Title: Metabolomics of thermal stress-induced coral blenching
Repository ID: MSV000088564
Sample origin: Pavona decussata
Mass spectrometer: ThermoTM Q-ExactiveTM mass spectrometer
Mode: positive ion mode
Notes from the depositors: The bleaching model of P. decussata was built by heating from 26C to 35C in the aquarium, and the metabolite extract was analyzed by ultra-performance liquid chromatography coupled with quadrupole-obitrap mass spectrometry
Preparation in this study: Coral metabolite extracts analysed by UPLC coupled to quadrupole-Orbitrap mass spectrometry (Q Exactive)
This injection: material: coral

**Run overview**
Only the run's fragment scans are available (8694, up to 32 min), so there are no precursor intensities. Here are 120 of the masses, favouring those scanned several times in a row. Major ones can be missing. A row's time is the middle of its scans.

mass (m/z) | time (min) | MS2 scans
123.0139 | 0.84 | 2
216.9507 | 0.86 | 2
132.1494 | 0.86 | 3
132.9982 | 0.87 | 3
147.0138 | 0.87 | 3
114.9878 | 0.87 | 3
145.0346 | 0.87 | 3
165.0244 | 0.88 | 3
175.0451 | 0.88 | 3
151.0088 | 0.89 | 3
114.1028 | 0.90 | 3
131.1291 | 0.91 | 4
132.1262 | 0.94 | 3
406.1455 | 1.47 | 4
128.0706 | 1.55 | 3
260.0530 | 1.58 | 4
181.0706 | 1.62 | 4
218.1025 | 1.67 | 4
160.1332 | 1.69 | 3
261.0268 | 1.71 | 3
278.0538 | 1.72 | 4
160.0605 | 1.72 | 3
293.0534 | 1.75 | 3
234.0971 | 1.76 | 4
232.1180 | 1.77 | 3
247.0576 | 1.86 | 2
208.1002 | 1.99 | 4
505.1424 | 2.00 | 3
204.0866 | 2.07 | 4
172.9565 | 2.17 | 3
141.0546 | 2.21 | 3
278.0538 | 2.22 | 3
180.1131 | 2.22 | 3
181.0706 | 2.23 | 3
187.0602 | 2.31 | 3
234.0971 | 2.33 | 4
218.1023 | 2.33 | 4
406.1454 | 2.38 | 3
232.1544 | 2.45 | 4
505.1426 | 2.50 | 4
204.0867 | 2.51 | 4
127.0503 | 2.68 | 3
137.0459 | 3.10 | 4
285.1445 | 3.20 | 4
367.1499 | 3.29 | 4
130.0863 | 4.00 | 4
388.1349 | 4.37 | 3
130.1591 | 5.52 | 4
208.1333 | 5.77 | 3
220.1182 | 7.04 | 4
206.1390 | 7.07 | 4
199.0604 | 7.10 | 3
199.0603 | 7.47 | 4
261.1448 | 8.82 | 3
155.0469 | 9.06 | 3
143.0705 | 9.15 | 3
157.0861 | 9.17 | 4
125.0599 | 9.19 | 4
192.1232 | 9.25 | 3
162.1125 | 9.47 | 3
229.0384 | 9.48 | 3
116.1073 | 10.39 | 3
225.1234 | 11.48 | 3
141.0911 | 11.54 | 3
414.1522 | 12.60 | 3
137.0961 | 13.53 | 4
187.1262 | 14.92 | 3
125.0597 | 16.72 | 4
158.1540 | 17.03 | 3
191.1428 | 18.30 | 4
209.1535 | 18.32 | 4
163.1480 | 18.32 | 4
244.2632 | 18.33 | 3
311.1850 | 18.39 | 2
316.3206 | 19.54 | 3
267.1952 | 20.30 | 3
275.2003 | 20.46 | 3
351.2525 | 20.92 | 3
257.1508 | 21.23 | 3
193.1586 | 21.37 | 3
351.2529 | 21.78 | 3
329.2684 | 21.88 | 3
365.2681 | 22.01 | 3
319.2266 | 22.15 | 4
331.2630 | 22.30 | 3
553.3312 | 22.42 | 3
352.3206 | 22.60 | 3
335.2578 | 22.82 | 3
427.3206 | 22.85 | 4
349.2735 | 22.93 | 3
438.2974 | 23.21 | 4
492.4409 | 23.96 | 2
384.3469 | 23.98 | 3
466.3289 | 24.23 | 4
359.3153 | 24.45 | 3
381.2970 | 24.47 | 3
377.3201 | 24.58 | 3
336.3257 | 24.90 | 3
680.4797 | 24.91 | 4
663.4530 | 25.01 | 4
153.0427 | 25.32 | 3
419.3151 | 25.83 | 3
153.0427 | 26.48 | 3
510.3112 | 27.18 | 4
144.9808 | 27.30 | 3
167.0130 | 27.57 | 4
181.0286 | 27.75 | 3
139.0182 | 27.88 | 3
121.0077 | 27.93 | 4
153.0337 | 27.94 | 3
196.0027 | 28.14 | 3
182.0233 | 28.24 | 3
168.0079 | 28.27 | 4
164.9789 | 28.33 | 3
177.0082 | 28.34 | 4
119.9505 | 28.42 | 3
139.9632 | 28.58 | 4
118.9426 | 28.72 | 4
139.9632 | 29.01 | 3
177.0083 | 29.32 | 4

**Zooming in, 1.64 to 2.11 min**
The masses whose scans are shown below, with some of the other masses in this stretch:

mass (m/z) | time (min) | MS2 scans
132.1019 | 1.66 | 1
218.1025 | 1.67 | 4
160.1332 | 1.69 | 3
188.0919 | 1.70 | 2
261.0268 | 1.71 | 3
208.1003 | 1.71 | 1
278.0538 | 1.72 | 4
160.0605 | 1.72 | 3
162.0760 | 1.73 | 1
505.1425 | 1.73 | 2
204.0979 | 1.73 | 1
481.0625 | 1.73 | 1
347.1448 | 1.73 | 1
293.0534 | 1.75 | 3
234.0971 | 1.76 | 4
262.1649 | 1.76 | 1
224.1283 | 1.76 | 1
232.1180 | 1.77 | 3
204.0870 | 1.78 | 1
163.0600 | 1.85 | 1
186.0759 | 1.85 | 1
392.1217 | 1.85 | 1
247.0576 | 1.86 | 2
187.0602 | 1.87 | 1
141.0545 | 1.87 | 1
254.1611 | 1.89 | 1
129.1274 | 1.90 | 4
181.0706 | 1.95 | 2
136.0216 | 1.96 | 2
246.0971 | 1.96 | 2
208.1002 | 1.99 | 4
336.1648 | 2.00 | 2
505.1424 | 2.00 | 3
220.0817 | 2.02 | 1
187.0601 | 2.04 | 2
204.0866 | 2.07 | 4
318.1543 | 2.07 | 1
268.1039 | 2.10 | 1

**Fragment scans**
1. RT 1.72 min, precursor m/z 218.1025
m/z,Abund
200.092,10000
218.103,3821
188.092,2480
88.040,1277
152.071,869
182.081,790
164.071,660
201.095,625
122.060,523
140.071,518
Likely formula C9H15NO5 ([M+H]+, ion C9H16NO5+). Estimated probability 0.71.
Assigned peaks: 218.103 C9H16NO5+ precursor; 200.092 C9H14NO4+ (loss of H2O); 188.092 C8H14NO4+ (loss of CH2O); 182.081 C9H12NO3+ (loss of 2 H2O); 164.071 C9H10NO2+ (loss of 3 H2O); 152.071 C8H10NO2+; 140.071 C7H10NO2+ (loss of C2H6O3); 122.060 C7H8NO+; 88.040 C3H6NO2+ (loss of C6H10O3)
Possible structures for C9H15NO5 [M+H]+ (probability): COC1=C(NCO)CC(O)(CO)CC1=O (in silico) (20%); O=C1CCC2(CO)C(O)C(O)C(O)CN12 (5%); not listed (75%)

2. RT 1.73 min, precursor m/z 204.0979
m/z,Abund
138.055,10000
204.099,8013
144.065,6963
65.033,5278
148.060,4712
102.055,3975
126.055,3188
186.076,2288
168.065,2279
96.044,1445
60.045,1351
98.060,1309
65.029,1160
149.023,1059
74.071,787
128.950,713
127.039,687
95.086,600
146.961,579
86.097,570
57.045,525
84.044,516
Likely formula C7H13N3O4 ([M+H]+, ion C7H14N3O4+). Estimated probability 0.72.
Assigned peaks: 204.099 C7H14N3O4+ precursor; 148.060 C5H10NO4+ (loss of C2H4N2); 144.065 C6H10NO3+ (loss of CH4N2O); 127.039 C6H7O3+ (loss of CH7N3O); 126.055 C6H8NO2+ (loss of CH6N2O2); 102.055 C4H8NO2+ (loss of C3H6N2O2); 98.060 C5H8NO+ (loss of C2H6N2O3); 96.044 C5H6NO+ (loss of C2H8N2O3); 86.097 C5H12N+ (loss of C2H2N2O4); 84.044 C4H6NO+ (loss of C3H8N2O3); 60.045 C2H6NO+ (loss of C5H8N2O3); 57.045 C2H5N2+ (loss of C5H9NO4)

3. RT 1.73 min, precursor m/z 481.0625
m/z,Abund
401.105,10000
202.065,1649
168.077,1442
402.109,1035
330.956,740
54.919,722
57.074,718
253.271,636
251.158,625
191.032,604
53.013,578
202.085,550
Precursor loses SO3 to 401.105. Fragments with one fitting formula: 168.077 C7H10N3O2+.

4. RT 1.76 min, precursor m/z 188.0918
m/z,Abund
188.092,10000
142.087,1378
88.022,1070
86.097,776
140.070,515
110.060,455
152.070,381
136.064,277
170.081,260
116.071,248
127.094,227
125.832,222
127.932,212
Composition C8H14NO4+; not identified further. May be an in-source fragment. Estimated probability 0.99.
Assigned peaks: 188.092 C8H14NO4+ precursor; 170.081 C8H12NO3+ (loss of H2O); 142.087 C7H12NO2+ (loss of CH2O2); 140.070 C7H10NO2+ (loss of CH4O2); 116.071 C5H10NO2+ (loss of C3H4O2); 110.060 C6H8NO+ (loss of C2H6O3); 86.097 C5H12N+ (loss of C3H2O4)

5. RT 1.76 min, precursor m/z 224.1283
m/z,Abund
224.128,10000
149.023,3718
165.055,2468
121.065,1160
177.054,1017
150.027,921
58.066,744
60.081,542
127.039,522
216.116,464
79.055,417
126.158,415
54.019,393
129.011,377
Best ion formula, uncertain: C12H18NO3+. This spectrum alone may not be enough to confirm it.

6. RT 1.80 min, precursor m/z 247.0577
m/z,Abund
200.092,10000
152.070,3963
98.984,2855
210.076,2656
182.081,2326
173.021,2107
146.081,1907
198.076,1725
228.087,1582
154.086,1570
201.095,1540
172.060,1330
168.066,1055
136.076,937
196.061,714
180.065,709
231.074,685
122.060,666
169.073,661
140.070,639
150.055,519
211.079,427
Composition C6H16O8P+; not identified further. A better scan would help confirm this.

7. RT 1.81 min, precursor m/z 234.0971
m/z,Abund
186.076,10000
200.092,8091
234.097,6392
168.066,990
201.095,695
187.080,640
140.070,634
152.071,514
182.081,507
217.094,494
Likely formula C9H15NO6 ([M+H]+, ion C9H16NO6+). Estimated probability 0.76.
Assigned peaks: 234.097 C9H16NO6+ precursor; 186.076 C8H12NO4+ (loss of CH4O2); 168.066 C8H10NO3+; 152.071 C8H10NO2+; 140.070 C7H10NO2+ (loss of C2H6O4)

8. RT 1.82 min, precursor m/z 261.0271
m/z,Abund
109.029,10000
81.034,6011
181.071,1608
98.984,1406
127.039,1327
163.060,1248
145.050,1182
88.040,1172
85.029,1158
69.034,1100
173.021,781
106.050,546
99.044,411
Precursor loses SO3 to 181.071. Fragments with one fitting formula: 127.039 C6H7O3+, 109.029 C6H5O2+, 106.050 C3H8NO3+, 88.040 C3H6NO2+, 85.029 C4H5O2+, 81.034 C5H5O+, 69.034 C4H5O+. Candidate ion formulas, none certain: C9H10ClN2O5+ 0.28.

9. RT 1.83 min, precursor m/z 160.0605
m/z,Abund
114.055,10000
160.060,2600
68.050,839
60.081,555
Composition C6H10NO4+; not identified further. Estimated probability 1.00. Class: Carboxylic acids and derivatives.
Assigned peaks: 160.060 C6H10NO4+ precursor; 114.055 C5H8NO2+ (loss of CH2O2); 68.050 C4H6N+ (loss of C2H4O4); 60.081 C3H10N+ (loss of C3O4)

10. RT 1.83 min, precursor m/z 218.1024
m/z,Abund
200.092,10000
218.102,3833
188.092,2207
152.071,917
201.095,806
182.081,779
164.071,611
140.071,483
Likely formula C9H15NO5 ([M+H]+, ion C9H16NO5+). Estimated probability 0.72.
Assigned peaks: 218.102 C9H16NO5+ precursor; 200.092 C9H14NO4+ (loss of H2O); 188.092 C8H14NO4+ (loss of CH2O); 182.081 C9H12NO3+ (loss of 2 H2O); 164.071 C9H10NO2+ (loss of 3 H2O); 152.071 C8H10NO2+; 140.071 C7H10NO2+ (loss of C2H6O3)
Possible structures for C9H15NO5 [M+H]+ (probability): COC1=C(NCO)CC(O)(CO)CC1=O (in silico) (20%); O=C1CCC2(CO)C(O)C(O)C(O)CN12 (5%); not listed (75%)

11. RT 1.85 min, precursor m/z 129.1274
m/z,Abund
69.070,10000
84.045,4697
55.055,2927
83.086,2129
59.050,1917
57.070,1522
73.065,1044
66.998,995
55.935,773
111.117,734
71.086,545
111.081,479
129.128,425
Likely formula C8H16O ([M+H]+, ion C8H17O+). Estimated probability 0.97.
Assigned peaks: 129.128 C8H17O+ precursor; 111.117 C8H15+ (loss of H2O); 83.086 C6H11+ (loss of C2H6O); 73.065 C4H9O+ (loss of C4H8); 71.086 C5H11+ (loss of C3H6O); 69.070 C5H9+ (loss of C3H8O); 59.050 C3H7O+ (loss of C5H10); 57.070 C4H9+ (loss of C4H8O); 55.055 C4H7+ (loss of C4H10O)
Possible structures for C8H16O [M+H]+ (probability): 1-Octen-3-ol, C=CC(O)CCCCC (10%); 2,5-dimethylhexanal, CC(C)CCC(C)C=O (3%); not listed (87%)

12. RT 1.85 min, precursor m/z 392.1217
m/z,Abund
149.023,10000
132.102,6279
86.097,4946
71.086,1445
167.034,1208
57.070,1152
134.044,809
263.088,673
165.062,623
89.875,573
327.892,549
Fragments with one fitting formula: 132.102 C6H14NO2+, 86.097 C5H12N+, 71.086 C5H11+, 57.070 C4H9+. Commonly read as 86.097 (leucine or isoleucine immonium), though other structures fit.

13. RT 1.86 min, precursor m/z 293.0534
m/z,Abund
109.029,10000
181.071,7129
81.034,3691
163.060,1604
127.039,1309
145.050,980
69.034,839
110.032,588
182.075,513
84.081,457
Fragments with one fitting formula: 127.039 C6H7O3+, 109.029 C6H5O2+, 81.034 C5H5O+, 69.034 C4H5O+. Candidate ion formulas, none certain: C7H17O10S+ 0.48; C9H14N2O7P+ 0.29; C10H14ClN2O6+ 0.19.

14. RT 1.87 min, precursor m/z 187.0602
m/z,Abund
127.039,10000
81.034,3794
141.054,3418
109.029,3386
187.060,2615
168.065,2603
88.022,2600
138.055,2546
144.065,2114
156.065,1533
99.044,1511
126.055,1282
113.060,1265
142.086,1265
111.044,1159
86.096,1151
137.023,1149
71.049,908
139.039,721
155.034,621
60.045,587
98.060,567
Precursor loses CH2O2 to 141.054, C2H4O2 to 127.039, C2H2O3 to 113.060. Fragments with one fitting formula: 139.039 C7H7O3+, 127.039 C6H7O3+, 113.060 C6H9O2+, 111.044 C6H7O2+, 109.029 C6H5O2+, 99.044 C5H7O2+, 81.034 C5H5O+, 71.049 C4H7O+.

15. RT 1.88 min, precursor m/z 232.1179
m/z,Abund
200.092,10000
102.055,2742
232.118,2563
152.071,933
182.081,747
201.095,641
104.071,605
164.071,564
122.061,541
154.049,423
Best ion formula, uncertain: C10H18NO5+. Estimated probability 0.72.
Assigned peaks: 232.118 C10H18NO5+ precursor; 200.092 C9H14NO4+ (loss of CH4O); 182.081 C9H12NO3+; 164.071 C9H10NO2+; 152.071 C8H10NO2+; 122.061 C7H8NO+; 104.071 C4H10NO2+ (loss of C6H8O3); 102.055 C4H8NO2+ (loss of C6H10O3)

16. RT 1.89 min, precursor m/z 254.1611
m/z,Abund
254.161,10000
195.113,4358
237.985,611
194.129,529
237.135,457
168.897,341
Best ion formula, uncertain: C11H20N5O2+. Estimated probability 0.80.
Assigned peaks: 254.161 C11H20N5O2+ precursor; 237.135 C11H17N4O2+ (loss of NH3); 195.113 C10H15N2O2+ (loss of CH5N3); 194.129 C10H16N3O+ (loss of CH4N2O)
Possible structures for C11H19N5O2 [M+H]+ (probability): Verpacamide A, NC(N)=NCCCC1NC(=O)C2CCCN2C1=O (41%); not listed (59%)

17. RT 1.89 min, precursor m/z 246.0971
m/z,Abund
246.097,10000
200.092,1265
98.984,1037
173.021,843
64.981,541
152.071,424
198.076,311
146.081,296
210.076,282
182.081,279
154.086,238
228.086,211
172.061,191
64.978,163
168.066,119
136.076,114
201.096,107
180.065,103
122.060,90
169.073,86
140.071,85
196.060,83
Likely formula C10H15NO6 ([M+H]+, ion C10H16NO6+). Estimated probability 0.74.
Assigned peaks: 246.097 C10H16NO6+ precursor; 228.086 C10H14NO5+ (loss of H2O); 210.076 C10H12NO4+ (loss of 2 H2O); 200.092 C9H14NO4+ (loss of CH2O2); 198.076 C9H12NO4+ (loss of CH4O2); 196.060 C9H10NO4+; 182.081 C9H12NO3+ (loss of CH2O2 + H2O); 180.065 C9H10NO3+; 172.061 C7H10NO4+ (loss of C3H6O2); 168.066 C8H10NO3+ (loss of C2H6O3); 154.086 C8H12NO2+ (loss of C2H4O4); 152.071 C8H10NO2+ (loss of C2H6O4); 146.081 C6H12NO3+ (loss of C4H4O3); 140.071 C7H10NO2+ (loss of C3H6O4); 136.076 C8H10NO+ (loss of C2H6O5); 122.060 C7H8NO+ (loss of C3H8O5)
Possible structures for C10H15NO6 [M+H]+ (probability): Mycosporine glycine, COC1=C(NCC(=O)O)CC(O)(CO)CC1=O (45%); not listed (55%)

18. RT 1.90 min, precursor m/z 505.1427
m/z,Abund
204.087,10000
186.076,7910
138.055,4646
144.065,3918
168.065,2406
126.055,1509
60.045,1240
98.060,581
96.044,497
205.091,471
Composition C16H30N2O14P+; not identified further. Estimated probability 0.97. Class: Organooxygen compounds.
Assigned peaks: 204.087 C8H14NO5+; 186.076 C8H12NO4+; 168.065 C8H10NO3+; 144.065 C6H10NO3+; 138.055 C7H8NO2+; 126.055 C6H8NO2+; 98.060 C5H8NO+; 96.044 C5H6NO+; 60.045 C2H6NO+

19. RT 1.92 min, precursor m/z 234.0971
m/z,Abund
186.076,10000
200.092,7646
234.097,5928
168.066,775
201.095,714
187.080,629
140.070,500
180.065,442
Likely formula C9H15NO6 ([M+H]+, ion C9H16NO6+). Estimated probability 0.76.
Assigned peaks: 234.097 C9H16NO6+ precursor; 186.076 C8H12NO4+ (loss of CH4O2); 180.065 C9H10NO3+ (loss of 3 H2O); 168.066 C8H10NO3+; 140.070 C7H10NO2+ (loss of C2H6O4)

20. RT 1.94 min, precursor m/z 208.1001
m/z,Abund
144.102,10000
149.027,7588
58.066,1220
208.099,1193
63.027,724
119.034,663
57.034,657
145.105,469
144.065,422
Best ion formula, uncertain: C8H18NO3S+. Estimated probability 0.75.
Assigned peaks: 208.099 C8H18NO3S+ precursor; 149.027 C5H9O3S+ (loss of C3H9N); 144.102 C7H14NO2+ (loss of CH4OS); 144.065 C6H10NO3+; 63.027 C2H7S+ (loss of C6H11NO3); 58.066 C3H8N+ (loss of C5H10O3S); 57.034 C3H5O+ (loss of C5H13NO2S)

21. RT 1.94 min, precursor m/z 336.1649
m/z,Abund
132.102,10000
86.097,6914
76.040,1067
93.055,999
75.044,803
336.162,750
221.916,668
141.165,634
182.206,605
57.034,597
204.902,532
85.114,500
Candidate ion formulas, none certain: C14H26NO8+ 0.76. Under C14H26NO8+: assigned product ions: 93.055 C3H9O3+, 75.044 C3H7O2+, 57.034 C3H5O+.

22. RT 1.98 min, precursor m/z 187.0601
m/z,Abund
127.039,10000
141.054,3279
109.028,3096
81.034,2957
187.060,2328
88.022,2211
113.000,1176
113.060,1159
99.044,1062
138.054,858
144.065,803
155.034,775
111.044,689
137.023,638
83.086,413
Likely formula C8H10O5 ([M+H]+, ion C8H11O5+). Estimated probability 0.93.
Assigned peaks: 187.060 C8H11O5+ precursor; 155.034 C7H7O4+ (loss of CH4O); 141.054 C7H9O3+ (loss of CH2O2); 137.023 C7H5O3+; 127.039 C6H7O3+ (loss of C2H4O2); 113.060 C6H9O2+ (loss of C2H2O3); 111.044 C6H7O2+ (loss of C2H4O3); 109.028 C6H5O2+ (loss of C2H6O3); 99.044 C5H7O2+ (loss of C3H4O3); 81.034 C5H5O+ (loss of C3H6O4)

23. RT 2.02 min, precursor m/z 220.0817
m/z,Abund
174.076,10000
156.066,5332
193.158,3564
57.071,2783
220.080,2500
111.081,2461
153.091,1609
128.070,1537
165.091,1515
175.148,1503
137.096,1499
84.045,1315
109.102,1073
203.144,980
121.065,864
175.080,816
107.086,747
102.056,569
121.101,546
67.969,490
Likely formula C8H13NO6 ([M+H]+, ion C8H14NO6+). Estimated probability 0.99. Class: Carboxylic acids and derivatives.
Assigned peaks: 220.080 C8H14NO6+ precursor; 174.076 C7H12NO4+ (loss of CH2O2); 156.066 C7H10NO3+ (loss of CH2O2 + H2O); 128.070 C6H10NO2+ (loss of C2H4O4); 111.081 C7H11O+ (loss of CH3NO5); 102.056 C4H8NO2+ (loss of C4H6O4); 84.045 C4H6NO+ (loss of C4H8O5); 57.071 C4H9+ (loss of C4H5NO6)

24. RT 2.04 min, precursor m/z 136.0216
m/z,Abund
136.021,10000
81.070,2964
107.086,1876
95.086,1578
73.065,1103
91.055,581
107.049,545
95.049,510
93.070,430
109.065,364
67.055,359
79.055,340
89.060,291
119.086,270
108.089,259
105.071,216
No confident match or formula.

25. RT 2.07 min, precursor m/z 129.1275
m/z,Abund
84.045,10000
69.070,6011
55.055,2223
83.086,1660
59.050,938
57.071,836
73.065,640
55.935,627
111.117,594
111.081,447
Likely formula C8H16O ([M+H]+, ion C8H17O+). Some main peaks are unassigned, so the spectrum may be mixed.

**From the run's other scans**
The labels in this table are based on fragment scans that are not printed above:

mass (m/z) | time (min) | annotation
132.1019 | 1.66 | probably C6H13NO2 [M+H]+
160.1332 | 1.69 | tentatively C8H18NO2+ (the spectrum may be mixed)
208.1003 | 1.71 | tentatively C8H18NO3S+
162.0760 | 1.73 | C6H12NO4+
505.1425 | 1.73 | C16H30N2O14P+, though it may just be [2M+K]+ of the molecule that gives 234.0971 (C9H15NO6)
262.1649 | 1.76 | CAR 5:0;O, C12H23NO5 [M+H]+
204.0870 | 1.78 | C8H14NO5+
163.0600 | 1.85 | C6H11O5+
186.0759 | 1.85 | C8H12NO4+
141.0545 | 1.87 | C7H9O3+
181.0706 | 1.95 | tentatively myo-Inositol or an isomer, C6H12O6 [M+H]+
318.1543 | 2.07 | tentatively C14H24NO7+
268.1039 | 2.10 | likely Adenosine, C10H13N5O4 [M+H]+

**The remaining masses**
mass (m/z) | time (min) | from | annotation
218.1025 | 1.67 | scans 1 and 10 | probably C9H15NO5 [M+H]+
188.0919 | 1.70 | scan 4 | C8H14NO4+
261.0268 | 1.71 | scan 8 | unassigned
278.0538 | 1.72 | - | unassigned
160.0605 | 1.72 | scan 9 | C6H10NO4+
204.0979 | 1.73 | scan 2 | probably C7H13N3O4 [M+H]+
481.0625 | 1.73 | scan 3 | unassigned
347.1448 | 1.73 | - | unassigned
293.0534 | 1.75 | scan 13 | unassigned
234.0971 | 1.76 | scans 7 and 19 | probably C9H15NO6 [M+H]+
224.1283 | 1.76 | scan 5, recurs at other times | tentatively C12H18NO3+ (perhaps background, or a peak's tail)
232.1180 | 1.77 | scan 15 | tentatively C10H18NO5+
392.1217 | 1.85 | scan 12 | unassigned
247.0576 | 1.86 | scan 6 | probably C6H16O8P+
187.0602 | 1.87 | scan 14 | unassigned
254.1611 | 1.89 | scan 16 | tentatively C11H20N5O2+
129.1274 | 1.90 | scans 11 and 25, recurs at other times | probably C8H16O [M+H]+ (perhaps background, or a peak's tail)
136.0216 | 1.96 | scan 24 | unassigned
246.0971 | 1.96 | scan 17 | probably C10H15NO6 [M+H]+
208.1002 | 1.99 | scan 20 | tentatively C8H18NO3S+
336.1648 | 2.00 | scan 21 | unassigned
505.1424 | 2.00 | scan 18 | C16H30N2O14P+
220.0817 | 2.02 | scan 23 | probably C8H13NO6 [M+H]+
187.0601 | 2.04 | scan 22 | probably C8H10O5 [M+H]+
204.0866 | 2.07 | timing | probably [M+NH4]+ of the molecule that gives 187.0601 (C8H10O5)

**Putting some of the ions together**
- At 2.04 min, 2 masses probably come from one molecule, C8H10O5: 187.0601 [M+H]+ and 204.0866 [M+NH4]+.